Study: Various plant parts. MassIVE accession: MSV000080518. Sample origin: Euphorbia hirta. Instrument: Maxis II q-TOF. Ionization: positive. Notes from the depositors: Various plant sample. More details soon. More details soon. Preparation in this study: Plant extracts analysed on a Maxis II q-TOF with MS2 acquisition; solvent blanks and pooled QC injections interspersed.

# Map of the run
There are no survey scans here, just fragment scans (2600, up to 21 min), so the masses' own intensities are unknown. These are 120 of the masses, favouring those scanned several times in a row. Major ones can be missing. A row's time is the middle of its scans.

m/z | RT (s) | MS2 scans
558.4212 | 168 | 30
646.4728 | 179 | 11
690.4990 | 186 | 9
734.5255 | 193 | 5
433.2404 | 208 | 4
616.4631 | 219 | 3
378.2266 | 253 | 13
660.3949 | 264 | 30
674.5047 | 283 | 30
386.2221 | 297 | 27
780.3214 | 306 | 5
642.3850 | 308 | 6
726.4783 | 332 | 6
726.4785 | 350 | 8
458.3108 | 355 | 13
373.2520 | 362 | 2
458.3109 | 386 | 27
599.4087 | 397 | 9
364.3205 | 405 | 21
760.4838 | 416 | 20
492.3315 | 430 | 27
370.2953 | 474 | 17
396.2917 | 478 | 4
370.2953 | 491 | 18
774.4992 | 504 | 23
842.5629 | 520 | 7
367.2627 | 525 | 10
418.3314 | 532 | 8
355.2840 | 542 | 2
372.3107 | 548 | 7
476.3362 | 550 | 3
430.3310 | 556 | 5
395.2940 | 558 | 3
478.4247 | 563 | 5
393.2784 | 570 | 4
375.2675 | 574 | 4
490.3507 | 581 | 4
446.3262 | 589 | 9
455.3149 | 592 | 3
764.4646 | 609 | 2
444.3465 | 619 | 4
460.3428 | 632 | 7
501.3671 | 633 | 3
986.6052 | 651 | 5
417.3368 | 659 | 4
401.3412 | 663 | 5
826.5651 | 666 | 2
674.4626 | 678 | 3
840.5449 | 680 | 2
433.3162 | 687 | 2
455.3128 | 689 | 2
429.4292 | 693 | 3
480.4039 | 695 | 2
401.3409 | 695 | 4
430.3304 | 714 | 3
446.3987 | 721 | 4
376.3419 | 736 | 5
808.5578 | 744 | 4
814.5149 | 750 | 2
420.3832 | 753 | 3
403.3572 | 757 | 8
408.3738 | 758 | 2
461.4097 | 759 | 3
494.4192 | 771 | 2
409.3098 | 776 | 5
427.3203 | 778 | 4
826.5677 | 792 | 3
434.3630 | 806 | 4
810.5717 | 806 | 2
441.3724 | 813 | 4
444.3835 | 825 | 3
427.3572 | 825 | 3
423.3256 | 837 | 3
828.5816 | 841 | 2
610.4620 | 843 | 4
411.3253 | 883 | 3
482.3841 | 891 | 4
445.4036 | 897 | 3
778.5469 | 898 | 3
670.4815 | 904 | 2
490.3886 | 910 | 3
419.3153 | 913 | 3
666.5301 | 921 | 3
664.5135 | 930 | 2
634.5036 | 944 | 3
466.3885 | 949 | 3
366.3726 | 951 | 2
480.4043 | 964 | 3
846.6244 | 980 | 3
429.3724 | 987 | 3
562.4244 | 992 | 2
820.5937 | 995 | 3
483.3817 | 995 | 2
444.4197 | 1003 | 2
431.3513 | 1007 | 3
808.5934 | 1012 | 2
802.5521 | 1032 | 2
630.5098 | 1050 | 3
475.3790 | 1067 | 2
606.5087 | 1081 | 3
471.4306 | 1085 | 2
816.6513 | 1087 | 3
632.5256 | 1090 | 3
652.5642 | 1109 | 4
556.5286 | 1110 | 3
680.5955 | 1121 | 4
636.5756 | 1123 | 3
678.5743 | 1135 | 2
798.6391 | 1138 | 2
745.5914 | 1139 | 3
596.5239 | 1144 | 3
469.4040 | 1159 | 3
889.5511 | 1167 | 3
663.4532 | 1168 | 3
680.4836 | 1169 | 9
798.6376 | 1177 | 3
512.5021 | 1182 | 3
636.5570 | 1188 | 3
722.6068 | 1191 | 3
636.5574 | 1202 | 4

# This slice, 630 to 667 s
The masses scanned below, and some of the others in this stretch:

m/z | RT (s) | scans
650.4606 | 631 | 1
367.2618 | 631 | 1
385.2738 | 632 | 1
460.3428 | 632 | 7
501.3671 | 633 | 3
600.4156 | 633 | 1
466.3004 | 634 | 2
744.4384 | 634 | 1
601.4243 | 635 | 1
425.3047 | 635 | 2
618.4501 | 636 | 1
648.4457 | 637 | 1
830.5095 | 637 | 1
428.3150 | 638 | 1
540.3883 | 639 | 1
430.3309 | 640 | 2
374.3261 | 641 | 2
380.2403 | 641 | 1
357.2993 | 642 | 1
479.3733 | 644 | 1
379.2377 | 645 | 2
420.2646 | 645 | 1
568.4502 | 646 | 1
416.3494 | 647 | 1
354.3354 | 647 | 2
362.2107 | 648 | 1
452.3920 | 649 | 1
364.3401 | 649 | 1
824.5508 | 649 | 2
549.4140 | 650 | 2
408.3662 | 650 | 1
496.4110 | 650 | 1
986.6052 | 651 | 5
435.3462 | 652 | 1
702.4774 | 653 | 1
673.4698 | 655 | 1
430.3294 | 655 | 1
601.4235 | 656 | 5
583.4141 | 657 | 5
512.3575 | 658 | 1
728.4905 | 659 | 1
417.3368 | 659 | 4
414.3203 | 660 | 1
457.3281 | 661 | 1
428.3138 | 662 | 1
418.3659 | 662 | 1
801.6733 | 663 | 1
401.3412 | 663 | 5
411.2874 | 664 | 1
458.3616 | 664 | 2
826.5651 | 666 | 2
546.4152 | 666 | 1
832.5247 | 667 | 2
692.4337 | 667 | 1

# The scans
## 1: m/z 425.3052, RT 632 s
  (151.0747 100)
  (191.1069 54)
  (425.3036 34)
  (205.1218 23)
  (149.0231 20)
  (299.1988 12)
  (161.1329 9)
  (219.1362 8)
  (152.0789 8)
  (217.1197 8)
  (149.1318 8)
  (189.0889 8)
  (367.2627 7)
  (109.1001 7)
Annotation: Best ion formula, uncertain: C28H41O3+. A better scan would help confirm this.
Fragment ions: 109.1001 C8H13+; 149.0231 C8H5O3+; 151.0747 C9H11O2+; 191.1069 C12H15O2+; 205.1218 C13H17O2+; 299.1988 C20H27O2+; 367.2627 C25H35O2+ loss of C3H6O; 425.3036 C28H41O3+ (precursor)

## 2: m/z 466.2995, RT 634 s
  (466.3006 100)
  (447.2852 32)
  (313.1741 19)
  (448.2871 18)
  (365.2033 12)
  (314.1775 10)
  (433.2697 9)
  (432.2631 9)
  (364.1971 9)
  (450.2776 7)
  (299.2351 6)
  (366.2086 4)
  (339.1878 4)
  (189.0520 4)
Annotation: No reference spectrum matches. Formula: undetermined. Losses from the precursor: H2O to 448.2871.

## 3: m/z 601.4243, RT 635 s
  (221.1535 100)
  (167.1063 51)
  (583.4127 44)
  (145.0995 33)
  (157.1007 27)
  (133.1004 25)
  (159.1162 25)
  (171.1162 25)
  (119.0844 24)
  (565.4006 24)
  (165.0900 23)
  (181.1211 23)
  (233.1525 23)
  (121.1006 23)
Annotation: The ion is C40H57O4+.
Fragment ions: 119.0844 C9H11+; 157.1007 C12H13+; 159.1162 C12H15+; 165.0900 C10H13O2+; 167.1063 C10H15O2+; 171.1162 C13H15+; 181.1211 C11H17O2+; 221.1535 C14H21O2+; 233.1525 C15H21O2+; 565.4006 C40H53O2+ loss of 2 H2O; 583.4127 C40H55O3+ loss of H2O

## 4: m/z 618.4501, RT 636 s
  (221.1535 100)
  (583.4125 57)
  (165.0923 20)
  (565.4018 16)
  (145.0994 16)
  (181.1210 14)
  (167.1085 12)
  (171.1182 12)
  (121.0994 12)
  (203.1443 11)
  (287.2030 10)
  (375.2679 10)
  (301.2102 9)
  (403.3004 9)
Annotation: Ion C40H60NO4+, likely [M+NH4]+ of C40H56O4; structure open. Class: Prenol lipids.
Possible structures for C40H56O4 [M+NH4]+ (probability): violaxanthin, CC(C=CC=C(C)C=CC12OC1(C)CC(O)CC2(C)C)=CC=CC=C(C)C=CC=C(C)C=CC12OC1(C)CC(O)CC2(C)C (0.07); 9'-cis-neoxanthin, CC(C=C=C1C(C)(C)CC(O)CC1(C)O)=CC=CC(C)=CC=CC=C(C)C=CC=C(C)C=CC12OC1(C)CC(O)CC2(C)C (0.07); Capsanthin-3,6-epoxide, CC(C=CC=C(C)C=CC(=O)C1(C)CC(O)CC1(C)C)=CC=CC=C(C)C=CC=C(C)C=CC12OC(CC1(C)C)CC2(C)O (0.03); none of these (0.83)
Fragment ions: 181.1210 C11H17O2+; 221.1535 C14H21O2+; 375.2679 C27H35O+; 565.4018 C40H53O2+ loss of 2 H2O + NH3; 583.4125 C40H55O3+ loss of H2O + NH3

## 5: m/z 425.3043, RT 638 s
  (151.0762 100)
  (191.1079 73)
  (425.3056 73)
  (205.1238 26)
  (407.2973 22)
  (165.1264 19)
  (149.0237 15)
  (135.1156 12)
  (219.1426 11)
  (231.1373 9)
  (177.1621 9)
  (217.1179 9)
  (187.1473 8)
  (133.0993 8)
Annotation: The ion is C28H41O3+.

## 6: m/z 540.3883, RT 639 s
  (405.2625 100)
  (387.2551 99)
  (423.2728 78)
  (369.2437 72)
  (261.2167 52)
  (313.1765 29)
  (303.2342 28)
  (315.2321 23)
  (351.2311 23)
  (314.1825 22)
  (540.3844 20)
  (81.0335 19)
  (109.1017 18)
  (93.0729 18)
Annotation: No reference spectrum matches. Formula: undetermined. Low-mass fragments fit 81.0335 C5H5O+.

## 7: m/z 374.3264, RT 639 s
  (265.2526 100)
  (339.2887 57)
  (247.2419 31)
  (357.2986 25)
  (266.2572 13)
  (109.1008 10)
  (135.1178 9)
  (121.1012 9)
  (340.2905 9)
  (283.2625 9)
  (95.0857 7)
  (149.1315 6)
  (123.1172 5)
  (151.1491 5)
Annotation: Lipid MG 18:1 (C21H40O4, [M+NH4]+); chains and positions are not fixed.
Fragment ions: 95.0857 C7H11+; 109.1008 C8H13+; 247.2419 C18H31+; 265.2526 C18H33O+; 283.2625 C18H35O2+ loss of C3H9NO2; 339.2887 C21H39O3+ loss of H2O + NH3; 357.2986 C21H41O4+ loss of NH3

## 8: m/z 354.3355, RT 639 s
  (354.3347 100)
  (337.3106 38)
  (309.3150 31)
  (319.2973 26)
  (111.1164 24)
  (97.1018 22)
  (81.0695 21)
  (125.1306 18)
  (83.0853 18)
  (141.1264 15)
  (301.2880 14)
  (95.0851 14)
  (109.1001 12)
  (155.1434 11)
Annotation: The ion is C22H44NO2+.
Fragment ions: 81.0695 C6H9+; 83.0853 C6H11+; 95.0851 C7H11+; 97.1018 C7H13+; 109.1001 C8H13+; 111.1164 C8H15+; 141.1264 C9H17O+; 155.1434 C10H19O+; 301.2880 C22H37+ loss of 2 H2O + NH3; 309.3150 C21H41O+ loss of CH3NO; 337.3106 C22H41O2+ loss of NH3; 354.3347 C22H44NO2+ (precursor)

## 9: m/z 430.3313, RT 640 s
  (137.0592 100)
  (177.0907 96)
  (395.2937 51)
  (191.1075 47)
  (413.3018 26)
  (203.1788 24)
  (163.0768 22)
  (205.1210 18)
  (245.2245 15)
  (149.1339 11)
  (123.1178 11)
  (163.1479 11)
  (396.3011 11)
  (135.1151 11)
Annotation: Best ion formula, uncertain: C27H44NO3+. A better scan would help confirm this.
Fragment ions: 137.0592 C8H9O2+; 163.1479 C12H19+; 177.0907 C11H13O2+; 203.1788 C15H23+; 205.1210 C13H17O2+; 395.2937 C27H39O2+ loss of H2O + NH3; 396.3011 C27H40O2+•

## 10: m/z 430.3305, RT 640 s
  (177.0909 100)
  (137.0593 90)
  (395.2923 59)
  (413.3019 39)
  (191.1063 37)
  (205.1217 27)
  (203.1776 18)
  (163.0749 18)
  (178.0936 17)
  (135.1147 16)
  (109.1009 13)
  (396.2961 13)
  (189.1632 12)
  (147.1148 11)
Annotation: Ion C27H44NO3+, likely [M+NH4]+ of C27H40O3; structure open. Class: Prenol lipids.
Possible structures for C27H40O3 [M+NH4]+ (probability): CC(C)=CC(O)CC(C)=CCCC(C)=CCCC1(C)CCc2cc(O)cc(C)c2O1 (0.10); CC(=CCCC1(C)CCc2cc(O)cc(C)c2O1)CCC=C(C)CCC1OC1(C)C (0.04); none of these (0.86)
Fragment ions: 109.1009 C8H13+; 137.0593 C8H9O2+; 163.0749 C10H11O2+; 177.0909 C11H13O2+; 189.1632 C14H21+; 191.1063 C12H15O2+; 205.1217 C13H17O2+; 395.2923 C27H39O2+ loss of H2O + NH3

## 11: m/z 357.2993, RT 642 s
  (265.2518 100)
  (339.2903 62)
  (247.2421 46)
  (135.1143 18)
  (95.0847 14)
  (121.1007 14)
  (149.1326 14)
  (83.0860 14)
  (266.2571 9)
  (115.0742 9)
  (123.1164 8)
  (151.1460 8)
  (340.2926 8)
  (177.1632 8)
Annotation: Comes out with scan 7, and together they fit one molecule, C21H40O4, as [M+NH4]+ there and [M+H]+ here. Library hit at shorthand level: MG 18:1 | C21H40O4 | [M+H]+. Class: monoacylglycerol.
Fragment ions: 83.0860 C6H11+; 95.0847 C7H11+; 177.1632 C13H21+; 247.2421 C18H31+; 265.2518 C18H33O+ loss of C3H8O3

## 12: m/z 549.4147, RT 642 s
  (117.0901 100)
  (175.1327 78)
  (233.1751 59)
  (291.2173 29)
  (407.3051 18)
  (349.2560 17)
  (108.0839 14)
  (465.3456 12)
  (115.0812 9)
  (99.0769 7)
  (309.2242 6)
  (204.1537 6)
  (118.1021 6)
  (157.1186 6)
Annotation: Best ion formula, uncertain: C33H57O6+.
Fragment ions: 117.0901 C6H13O2+; 175.1327 C9H19O3+; 233.1751 C12H25O4+

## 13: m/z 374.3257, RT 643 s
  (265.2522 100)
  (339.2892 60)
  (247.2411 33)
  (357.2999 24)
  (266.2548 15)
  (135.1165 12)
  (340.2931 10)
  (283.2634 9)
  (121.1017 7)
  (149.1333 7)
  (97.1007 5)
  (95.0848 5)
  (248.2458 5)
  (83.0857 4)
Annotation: Lipid MG 18:1 (C21H40O4, [M+NH4]+); chains and positions are not fixed.
Fragment ions: 83.0857 C6H11+; 95.0848 C7H11+; 97.1007 C7H13+; 247.2411 C18H31+; 265.2522 C18H33O+; 283.2634 C18H35O2+ loss of C3H9NO2; 339.2892 C21H39O3+ loss of H2O + NH3; 357.2999 C21H41O4+ loss of NH3

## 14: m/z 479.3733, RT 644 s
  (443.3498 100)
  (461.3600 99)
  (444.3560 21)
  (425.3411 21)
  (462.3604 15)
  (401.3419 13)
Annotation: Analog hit: Butaprost (free acid) | CCCC1(C(O)CC=CC2C(O)CC(=O)C2CCCCCCC(=O)O)CCC1 | [M+H]+ | delta +84.0939 | +C6H12. Likely C29H50O5, observed as [M+H]+. The formula is firmer than the structure.
Fragment ions: 425.3411 C29H45O2+ loss of 3 H2O; 443.3498 C29H47O3+ loss of 2 H2O; 461.3600 C29H49O4+ loss of H2O

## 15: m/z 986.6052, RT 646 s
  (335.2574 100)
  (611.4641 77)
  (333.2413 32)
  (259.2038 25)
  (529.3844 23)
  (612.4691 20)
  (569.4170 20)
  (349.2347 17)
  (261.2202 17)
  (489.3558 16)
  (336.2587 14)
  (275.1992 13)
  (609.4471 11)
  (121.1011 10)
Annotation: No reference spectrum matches. Formula: undetermined.

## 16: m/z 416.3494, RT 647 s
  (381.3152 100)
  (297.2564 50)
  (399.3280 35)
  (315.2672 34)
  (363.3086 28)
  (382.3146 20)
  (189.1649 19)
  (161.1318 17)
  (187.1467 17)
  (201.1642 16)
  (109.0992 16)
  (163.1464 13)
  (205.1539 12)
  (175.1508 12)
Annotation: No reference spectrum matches. Formula: undetermined.

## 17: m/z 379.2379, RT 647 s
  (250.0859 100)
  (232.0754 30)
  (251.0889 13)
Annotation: Tentatively Octocrylene, CCCCC(CC)COC(=O)C(C#N)=C(c1ccccc1)c1ccccc1 (C24H27NO2, [M+NH4]+). Class: Benzene and substituted derivatives.
Possible structures for C24H27NO2 [M+NH4]+ (probability): Octocrylene, CCCCC(CC)COC(=O)C(C#N)=C(c1ccccc1)c1ccccc1 (0.64); none of these (0.36)
Fragment ions: 250.0859 C16H12NO2+

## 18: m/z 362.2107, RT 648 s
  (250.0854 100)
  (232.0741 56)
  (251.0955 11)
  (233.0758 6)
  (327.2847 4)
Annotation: Elutes with scan 17, and together they fit one molecule, C24H27NO2, as [M+NH4]+ there and [M+H]+ here. Likely Octocrylene, CCCCC(CC)COC(=O)C(C#N)=C(c1ccccc1)c1ccccc1 (C24H27NO2, [M+H]+). Class: Benzene and substituted derivatives. A better scan would help confirm this.
Possible structures for C24H27NO2 [M+H]+ (probability): Octocrylene, CCCCC(CC)COC(=O)C(C#N)=C(c1ccccc1)c1ccccc1 (0.87); none of these (0.13)
Fragment ions: 250.0854 C16H12NO2+ from *OC(=O)C(C#N)=C(c1ccccc1)c1ccccc1

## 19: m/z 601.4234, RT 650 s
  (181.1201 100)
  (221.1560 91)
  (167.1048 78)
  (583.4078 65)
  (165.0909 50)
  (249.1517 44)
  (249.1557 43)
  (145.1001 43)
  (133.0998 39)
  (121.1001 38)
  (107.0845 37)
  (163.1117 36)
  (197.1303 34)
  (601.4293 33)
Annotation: Best ion formula, uncertain: C40H57O4+. Another ion of the same compound would help confirm this.

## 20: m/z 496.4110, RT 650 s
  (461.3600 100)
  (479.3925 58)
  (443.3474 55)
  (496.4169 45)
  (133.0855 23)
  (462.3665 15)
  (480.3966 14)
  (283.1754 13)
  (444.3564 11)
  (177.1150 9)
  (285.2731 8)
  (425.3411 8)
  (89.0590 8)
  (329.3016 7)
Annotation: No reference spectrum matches. Formula: undetermined. Low-mass fragments fit 89.0590 C4H9O2+.

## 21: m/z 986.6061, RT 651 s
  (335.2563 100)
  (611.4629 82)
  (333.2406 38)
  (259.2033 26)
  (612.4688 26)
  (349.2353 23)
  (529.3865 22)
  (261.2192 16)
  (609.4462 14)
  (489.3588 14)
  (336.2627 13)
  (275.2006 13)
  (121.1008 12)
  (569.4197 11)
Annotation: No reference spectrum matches. Formula: undetermined.

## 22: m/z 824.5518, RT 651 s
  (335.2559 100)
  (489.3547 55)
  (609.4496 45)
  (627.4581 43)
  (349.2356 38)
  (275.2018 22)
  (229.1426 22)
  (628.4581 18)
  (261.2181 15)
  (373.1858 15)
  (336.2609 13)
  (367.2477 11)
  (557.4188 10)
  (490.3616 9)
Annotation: Best ion formula, uncertain: C45H78NO12+.
Fragment ions: 229.1426 C12H21O4+; 335.2559 C21H35O3+; 349.2356 C21H33O4+; 367.2477 C21H35O5+; 373.1858 C18H29O8+; 489.3547 C30H49O5+; 557.4188 C35H57O5+; 627.4581 C39H63O6+; 628.4581 C38H62NO6+

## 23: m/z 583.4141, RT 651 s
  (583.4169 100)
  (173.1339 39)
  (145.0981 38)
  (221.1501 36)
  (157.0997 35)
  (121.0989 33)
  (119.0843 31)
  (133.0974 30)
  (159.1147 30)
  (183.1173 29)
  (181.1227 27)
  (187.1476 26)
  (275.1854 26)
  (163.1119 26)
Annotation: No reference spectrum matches. Formula: undetermined. Low-mass fragments fit 163.1119 C11H15O+.

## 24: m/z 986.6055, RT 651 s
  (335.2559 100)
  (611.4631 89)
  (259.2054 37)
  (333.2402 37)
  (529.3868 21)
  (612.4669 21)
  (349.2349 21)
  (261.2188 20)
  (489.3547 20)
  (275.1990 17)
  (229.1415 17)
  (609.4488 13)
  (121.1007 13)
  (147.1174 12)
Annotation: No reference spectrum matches. Formula: undetermined.

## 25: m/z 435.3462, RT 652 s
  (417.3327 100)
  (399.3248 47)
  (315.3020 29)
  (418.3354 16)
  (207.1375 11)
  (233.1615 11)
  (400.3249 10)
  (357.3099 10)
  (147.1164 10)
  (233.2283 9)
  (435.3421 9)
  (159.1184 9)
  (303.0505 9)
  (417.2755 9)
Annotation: The ion is C27H47O4+.

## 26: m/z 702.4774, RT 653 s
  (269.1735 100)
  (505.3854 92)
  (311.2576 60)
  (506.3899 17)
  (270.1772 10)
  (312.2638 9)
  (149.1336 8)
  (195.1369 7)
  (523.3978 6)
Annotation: Best ion formula, uncertain: C37H68NO11+.
Fragment ions: 195.1369 C12H19O2+; 269.1735 C15H25O4+; 311.2576 C19H35O3+; 505.3854 C31H53O5+; 523.3978 C31H55O6+

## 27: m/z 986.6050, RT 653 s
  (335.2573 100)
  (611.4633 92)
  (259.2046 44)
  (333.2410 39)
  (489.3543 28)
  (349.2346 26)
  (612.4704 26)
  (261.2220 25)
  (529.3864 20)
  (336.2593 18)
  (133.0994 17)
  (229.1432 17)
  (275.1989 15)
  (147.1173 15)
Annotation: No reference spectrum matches. Formula: undetermined.

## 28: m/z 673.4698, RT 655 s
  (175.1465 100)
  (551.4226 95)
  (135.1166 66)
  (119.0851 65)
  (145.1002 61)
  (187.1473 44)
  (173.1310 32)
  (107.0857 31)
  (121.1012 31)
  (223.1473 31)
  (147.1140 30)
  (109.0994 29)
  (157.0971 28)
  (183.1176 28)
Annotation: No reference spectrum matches. Formula: undetermined. Low-mass fragments fit 157.0971 C7H13N2O2+, 145.1002 C11H13+, 119.0851 C9H11+, 107.0857 C8H11+.

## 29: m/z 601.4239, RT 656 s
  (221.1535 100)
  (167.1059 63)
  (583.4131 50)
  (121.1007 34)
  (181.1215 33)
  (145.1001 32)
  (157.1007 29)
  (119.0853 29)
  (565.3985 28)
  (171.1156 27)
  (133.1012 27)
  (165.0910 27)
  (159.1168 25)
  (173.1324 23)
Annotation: The ion is C40H57O4+. Class: Prenol lipids.
Fragment ions: 119.0853 C9H11+; 145.1001 C11H13+; 157.1007 C12H13+; 159.1168 C12H15+; 165.0910 C10H13O2+; 167.1059 C10H15O2+; 171.1156 C13H15+; 173.1324 C13H17+; 181.1215 C11H17O2+; 221.1535 C14H21O2+; 583.4131 C40H55O3+ loss of H2O

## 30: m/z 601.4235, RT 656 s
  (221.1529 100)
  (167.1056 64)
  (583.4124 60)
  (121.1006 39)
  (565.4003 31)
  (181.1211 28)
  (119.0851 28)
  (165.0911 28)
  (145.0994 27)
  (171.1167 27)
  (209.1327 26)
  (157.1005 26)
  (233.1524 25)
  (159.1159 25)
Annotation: The ion is C40H57O4+. Class: Prenol lipids.
Fragment ions: 119.0851 C9H11+; 157.1005 C12H13+; 159.1159 C12H15+; 165.0911 C10H13O2+; 167.1056 C10H15O2+; 171.1167 C13H15+; 181.1211 C11H17O2+; 209.1327 C16H17+; 221.1529 C14H21O2+; 233.1524 C15H21O2+; 565.4003 C40H53O2+ loss of 2 H2O; 583.4124 C40H55O3+ loss of H2O

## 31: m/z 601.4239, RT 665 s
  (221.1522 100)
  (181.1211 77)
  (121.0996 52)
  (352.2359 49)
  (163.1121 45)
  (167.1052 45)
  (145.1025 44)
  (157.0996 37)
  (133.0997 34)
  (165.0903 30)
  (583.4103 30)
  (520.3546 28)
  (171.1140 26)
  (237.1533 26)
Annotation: The ion is C40H57O4+. A better scan would help confirm this.

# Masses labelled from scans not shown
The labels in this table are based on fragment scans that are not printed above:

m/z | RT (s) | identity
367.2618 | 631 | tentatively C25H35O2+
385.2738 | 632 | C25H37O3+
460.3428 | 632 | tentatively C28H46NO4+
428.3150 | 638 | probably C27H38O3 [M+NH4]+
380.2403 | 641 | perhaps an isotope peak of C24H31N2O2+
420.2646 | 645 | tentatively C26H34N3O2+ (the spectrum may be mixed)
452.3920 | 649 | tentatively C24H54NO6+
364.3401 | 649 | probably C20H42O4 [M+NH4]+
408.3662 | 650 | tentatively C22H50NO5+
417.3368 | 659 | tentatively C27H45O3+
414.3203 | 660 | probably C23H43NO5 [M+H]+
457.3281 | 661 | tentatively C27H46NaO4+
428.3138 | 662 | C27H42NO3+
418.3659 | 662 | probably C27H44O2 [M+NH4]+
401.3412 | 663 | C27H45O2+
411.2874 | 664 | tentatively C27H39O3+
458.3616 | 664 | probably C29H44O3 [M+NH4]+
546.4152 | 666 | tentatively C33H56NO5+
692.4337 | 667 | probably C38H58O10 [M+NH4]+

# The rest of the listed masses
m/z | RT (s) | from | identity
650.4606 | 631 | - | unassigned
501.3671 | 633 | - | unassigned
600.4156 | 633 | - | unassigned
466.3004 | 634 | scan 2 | unassigned
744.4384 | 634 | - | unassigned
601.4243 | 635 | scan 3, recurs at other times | C40H57O4+ (perhaps background, or a peak's tail)
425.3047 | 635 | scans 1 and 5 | tentatively C28H41O3+
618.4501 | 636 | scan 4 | probably C40H56O4 [M+NH4]+
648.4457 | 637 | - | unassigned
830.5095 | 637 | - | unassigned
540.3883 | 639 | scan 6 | unassigned
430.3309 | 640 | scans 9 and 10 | probably C27H40O3 [M+NH4]+
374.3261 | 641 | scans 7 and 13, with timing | probably [M+NH4]+ of the molecule that gives 357.2993 (putatively MG 18:1)
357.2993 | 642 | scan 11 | putatively MG 18:1, C21H40O4 [M+H]+
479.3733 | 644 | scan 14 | probably C29H50O5 [M+H]+
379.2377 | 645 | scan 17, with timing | probably [M+NH4]+ of the molecule that gives 362.2107 (likely Octocrylene), usually a lab contaminant
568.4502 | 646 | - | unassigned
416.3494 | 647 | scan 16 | unassigned
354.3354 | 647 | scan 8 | C22H44NO2+
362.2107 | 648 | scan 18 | likely Octocrylene, C24H27NO2 [M+H]+, usually a lab contaminant
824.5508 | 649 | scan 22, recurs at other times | tentatively C45H78NO12+ (perhaps background, or a peak's tail)
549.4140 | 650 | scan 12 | tentatively C33H57O6+
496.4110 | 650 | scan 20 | unassigned
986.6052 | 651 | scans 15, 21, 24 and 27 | unassigned
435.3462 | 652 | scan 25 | probably C27H47O4+
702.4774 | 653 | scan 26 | tentatively C37H68NO11+
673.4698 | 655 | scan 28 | unassigned
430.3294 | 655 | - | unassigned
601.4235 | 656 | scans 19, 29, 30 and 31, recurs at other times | tentatively C40H57O4+ (perhaps background, or a peak's tail)
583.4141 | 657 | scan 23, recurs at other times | unassigned (perhaps background, or a peak's tail)
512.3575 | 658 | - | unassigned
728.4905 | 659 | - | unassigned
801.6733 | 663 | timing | probably [2M+H]+ of the molecule that gives 418.3659 (C27H44O2)
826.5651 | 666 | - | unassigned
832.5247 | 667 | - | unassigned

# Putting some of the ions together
- At 642 s, 2 masses probably come from one molecule, putatively MG 18:1 (C21H40O4): 357.2993 [M+H]+ and 374.3261 [M+NH4]+.
- At 648 s, 2 masses probably come from one molecule, likely Octocrylene (C24H27NO2), usually a lab contaminant: 362.2107 [M+H]+ and 379.2377 [M+NH4]+.
- At 662 s, 2 masses probably come from one molecule, C27H44O2: 418.3659 [M+NH4]+ and 801.6733 [2M+H]+.